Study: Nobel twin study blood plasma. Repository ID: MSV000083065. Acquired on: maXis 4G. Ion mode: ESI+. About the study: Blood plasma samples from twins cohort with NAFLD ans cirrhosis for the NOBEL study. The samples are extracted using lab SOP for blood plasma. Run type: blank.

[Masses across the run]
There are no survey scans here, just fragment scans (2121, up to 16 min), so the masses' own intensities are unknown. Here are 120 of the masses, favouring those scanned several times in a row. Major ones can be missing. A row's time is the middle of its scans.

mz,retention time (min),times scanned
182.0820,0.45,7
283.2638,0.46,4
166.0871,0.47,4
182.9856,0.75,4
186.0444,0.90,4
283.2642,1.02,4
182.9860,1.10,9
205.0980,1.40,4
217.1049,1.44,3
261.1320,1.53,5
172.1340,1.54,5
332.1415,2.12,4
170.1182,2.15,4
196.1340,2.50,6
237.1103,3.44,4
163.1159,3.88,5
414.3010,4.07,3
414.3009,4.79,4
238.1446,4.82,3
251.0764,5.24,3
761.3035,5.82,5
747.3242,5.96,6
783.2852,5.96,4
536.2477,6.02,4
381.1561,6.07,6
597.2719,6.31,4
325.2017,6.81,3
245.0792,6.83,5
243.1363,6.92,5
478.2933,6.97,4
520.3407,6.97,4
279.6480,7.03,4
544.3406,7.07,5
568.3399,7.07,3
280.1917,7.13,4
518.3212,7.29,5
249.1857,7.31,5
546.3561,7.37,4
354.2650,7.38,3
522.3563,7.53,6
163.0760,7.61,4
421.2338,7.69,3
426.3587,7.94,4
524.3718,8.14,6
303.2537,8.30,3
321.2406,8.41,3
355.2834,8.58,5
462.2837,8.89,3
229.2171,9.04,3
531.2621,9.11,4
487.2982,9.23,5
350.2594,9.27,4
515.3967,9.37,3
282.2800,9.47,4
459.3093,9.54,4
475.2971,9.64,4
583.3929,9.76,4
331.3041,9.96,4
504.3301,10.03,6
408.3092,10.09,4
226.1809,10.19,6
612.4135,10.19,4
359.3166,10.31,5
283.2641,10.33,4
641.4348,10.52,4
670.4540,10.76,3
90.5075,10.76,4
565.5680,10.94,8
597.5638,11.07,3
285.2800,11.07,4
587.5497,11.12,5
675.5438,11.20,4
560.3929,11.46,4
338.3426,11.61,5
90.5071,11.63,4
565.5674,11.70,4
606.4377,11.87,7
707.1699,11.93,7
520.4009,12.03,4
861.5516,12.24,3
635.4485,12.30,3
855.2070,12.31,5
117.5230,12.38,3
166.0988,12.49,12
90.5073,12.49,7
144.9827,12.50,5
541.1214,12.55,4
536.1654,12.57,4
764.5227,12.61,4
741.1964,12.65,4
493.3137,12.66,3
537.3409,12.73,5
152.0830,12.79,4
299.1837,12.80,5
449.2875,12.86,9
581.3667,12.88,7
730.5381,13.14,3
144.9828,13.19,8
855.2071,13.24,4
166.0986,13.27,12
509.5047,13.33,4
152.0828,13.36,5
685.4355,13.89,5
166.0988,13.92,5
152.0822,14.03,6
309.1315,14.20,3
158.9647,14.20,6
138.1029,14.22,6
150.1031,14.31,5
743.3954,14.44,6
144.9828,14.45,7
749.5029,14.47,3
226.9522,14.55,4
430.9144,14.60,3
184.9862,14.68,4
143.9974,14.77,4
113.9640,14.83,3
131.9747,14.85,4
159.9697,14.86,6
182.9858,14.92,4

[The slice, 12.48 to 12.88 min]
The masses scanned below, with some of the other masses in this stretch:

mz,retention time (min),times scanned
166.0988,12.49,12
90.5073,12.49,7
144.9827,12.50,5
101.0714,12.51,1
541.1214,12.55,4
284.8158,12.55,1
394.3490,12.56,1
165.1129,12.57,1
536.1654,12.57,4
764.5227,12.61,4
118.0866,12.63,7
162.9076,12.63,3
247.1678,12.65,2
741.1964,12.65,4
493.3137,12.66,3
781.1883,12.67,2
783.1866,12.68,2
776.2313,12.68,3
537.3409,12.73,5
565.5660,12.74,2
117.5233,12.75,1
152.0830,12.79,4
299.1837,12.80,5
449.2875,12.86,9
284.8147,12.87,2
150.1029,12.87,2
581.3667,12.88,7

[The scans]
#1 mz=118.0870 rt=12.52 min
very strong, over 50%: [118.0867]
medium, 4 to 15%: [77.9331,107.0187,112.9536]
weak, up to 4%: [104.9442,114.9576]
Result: Tentative composition C5H12NO2+. A better scan would help confirm this.

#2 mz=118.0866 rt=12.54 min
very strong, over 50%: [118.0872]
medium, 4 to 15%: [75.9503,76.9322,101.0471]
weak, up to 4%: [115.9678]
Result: Tentative composition C5H12NO2+.

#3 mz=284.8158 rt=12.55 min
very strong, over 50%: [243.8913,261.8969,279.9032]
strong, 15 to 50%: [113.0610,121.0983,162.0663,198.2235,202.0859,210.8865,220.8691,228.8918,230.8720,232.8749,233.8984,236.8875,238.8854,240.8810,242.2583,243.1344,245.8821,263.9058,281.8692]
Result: Likely inorganic or metal-containing ion. (p = 0.65)

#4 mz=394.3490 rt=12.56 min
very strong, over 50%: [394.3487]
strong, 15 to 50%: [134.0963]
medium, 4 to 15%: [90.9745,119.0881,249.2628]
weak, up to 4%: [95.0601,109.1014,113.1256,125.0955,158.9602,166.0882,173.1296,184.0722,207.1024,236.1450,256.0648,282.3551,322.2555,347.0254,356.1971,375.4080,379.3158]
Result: Tentative composition C28H44N+. A better scan would help confirm this.

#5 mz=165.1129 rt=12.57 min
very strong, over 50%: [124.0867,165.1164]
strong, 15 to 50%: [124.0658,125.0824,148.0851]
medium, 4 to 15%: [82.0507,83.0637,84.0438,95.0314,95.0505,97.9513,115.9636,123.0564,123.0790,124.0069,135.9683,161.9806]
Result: Tentative formulas, best first: C8H13N4+, score 0.73. Top candidate: [M+H]+ of C8H12N4. By mass alone: 125.0824 C5H9N4+, 124.0867 C6H10N3+.

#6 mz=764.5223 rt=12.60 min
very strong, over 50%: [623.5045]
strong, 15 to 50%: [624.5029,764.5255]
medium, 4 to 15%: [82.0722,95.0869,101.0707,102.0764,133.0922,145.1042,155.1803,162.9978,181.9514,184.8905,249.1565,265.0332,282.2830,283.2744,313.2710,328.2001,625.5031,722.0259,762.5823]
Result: Peaks explained: 624.5029 C40H66NO4+, 155.1803 C11H23+. [M+H]+ of PE 38:6, C43H74NO8P (rule-based lipid annotation). Only the total of carbons and double bonds is known.

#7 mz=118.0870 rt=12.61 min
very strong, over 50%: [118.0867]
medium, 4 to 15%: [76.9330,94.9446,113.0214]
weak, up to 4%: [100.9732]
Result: Tentative composition C5H12NO2+. A better scan would help confirm this.

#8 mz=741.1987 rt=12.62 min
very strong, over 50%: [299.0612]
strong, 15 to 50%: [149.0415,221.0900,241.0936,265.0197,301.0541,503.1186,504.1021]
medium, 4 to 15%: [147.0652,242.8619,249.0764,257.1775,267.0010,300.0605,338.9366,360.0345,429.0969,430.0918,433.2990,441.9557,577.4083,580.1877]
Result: Likely siloxane background ion. A better scan would help confirm this. (p = 0.88)

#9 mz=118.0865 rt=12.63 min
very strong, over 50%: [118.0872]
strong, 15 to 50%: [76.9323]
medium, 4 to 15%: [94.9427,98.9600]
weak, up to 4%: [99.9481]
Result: Composition C5H12NO2+; not identified further.

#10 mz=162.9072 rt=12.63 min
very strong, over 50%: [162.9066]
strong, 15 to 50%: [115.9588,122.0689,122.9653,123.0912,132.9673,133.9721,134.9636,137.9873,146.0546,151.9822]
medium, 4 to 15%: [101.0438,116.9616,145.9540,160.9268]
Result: Likely inorganic or metal-containing ion. (p = 0.65)

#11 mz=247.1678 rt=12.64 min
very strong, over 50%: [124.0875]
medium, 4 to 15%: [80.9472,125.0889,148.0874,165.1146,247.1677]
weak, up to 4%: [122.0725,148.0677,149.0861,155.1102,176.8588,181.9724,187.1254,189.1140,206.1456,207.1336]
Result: Composition C12H19N6+; not identified further. A better scan would help confirm this. (p = 0.95)

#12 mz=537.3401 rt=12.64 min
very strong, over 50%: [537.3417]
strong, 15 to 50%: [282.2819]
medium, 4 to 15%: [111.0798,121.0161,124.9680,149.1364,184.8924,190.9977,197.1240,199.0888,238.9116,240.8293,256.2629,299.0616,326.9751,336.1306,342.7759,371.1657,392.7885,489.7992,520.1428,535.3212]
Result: No confident match or formula.

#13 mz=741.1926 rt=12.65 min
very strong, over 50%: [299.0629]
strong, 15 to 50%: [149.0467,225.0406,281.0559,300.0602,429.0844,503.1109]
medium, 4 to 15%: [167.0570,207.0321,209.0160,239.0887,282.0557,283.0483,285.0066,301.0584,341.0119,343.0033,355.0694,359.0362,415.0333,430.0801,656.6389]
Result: Likely siloxane background ion. A better scan would help confirm this. (p = 0.93)

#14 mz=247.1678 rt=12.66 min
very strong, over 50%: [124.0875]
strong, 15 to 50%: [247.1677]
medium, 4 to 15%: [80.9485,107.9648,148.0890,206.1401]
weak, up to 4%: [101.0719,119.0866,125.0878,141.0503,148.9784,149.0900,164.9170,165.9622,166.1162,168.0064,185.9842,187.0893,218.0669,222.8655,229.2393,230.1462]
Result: Composition C12H19N6+; not identified further. A better scan would help confirm this. (p = 0.96)

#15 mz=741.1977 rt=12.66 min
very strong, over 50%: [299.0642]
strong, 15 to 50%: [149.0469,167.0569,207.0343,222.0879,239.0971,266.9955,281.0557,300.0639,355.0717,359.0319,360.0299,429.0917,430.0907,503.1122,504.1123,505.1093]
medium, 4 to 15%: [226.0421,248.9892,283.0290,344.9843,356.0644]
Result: Likely siloxane background ion. (p = 0.95)

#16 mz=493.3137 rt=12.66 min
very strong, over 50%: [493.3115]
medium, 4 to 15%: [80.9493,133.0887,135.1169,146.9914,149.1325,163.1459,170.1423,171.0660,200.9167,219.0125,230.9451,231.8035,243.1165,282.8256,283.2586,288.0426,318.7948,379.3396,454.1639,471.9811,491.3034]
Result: By mass alone: 149.1325 C11H17+, 135.1169 C10H15+.

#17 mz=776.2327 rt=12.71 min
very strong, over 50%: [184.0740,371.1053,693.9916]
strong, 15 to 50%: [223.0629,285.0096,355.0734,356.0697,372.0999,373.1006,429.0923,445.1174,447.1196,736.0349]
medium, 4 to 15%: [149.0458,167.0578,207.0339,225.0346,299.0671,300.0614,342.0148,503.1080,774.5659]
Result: Likely siloxane background ion. A better scan would help confirm this. (p = 0.93)

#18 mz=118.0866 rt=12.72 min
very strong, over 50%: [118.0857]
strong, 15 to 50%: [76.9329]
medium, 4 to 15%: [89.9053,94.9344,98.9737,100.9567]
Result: Tentative composition C5H12NO2+.

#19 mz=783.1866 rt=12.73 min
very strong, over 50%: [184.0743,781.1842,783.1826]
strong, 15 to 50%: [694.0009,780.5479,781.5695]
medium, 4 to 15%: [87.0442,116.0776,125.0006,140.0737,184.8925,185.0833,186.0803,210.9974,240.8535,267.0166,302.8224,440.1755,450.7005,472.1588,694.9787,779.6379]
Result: By mass alone: 87.0442 C4H7O2+.

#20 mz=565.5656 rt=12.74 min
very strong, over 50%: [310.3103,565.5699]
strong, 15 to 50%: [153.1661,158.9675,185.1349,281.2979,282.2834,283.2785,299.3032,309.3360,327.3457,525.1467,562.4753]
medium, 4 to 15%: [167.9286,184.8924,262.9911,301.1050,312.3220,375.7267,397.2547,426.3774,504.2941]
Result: Composition C36H73N2O2+; not identified further. A better scan would help confirm this. Some main peaks are unassigned, so the spectrum may be mixed.

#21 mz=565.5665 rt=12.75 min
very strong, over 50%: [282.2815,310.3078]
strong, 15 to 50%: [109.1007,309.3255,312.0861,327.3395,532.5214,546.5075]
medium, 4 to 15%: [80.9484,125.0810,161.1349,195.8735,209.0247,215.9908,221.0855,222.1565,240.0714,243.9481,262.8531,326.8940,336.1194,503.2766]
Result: By mass alone: 109.1007 C8H13+.

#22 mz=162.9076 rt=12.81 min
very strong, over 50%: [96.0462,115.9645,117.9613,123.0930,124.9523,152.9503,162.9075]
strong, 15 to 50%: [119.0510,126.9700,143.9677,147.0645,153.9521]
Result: Likely inorganic or metal-containing ion. (p = 0.65)

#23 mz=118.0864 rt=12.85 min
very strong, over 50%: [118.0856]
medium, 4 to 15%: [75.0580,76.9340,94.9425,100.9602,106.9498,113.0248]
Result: Tentative composition C5H12NO2+.

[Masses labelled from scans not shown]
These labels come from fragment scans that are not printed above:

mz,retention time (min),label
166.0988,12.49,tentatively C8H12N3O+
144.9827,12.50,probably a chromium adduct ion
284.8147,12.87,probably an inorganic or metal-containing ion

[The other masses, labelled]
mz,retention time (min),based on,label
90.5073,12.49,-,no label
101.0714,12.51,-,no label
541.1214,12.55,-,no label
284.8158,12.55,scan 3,probably an inorganic or metal-containing ion
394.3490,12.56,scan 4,tentatively C28H44N+
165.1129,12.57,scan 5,no label
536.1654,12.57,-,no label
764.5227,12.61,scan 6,"PE 38:6, C43H74NO8P [M+H]+"
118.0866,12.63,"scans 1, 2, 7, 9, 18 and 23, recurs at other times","tentatively C5H12NO2+ (perhaps background, or a peak's tail)"
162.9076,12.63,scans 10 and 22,probably an inorganic or metal-containing ion
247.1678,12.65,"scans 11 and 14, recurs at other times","probably C12H19N6+ (perhaps background, or a peak's tail)"
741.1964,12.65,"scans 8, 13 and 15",probably a siloxane background ion
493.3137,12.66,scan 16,no label
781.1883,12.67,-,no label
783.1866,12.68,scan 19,no label
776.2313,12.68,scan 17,probably a siloxane background ion
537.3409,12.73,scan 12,no label
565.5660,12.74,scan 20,probably C36H73N2O2+ (the spectrum may be mixed)
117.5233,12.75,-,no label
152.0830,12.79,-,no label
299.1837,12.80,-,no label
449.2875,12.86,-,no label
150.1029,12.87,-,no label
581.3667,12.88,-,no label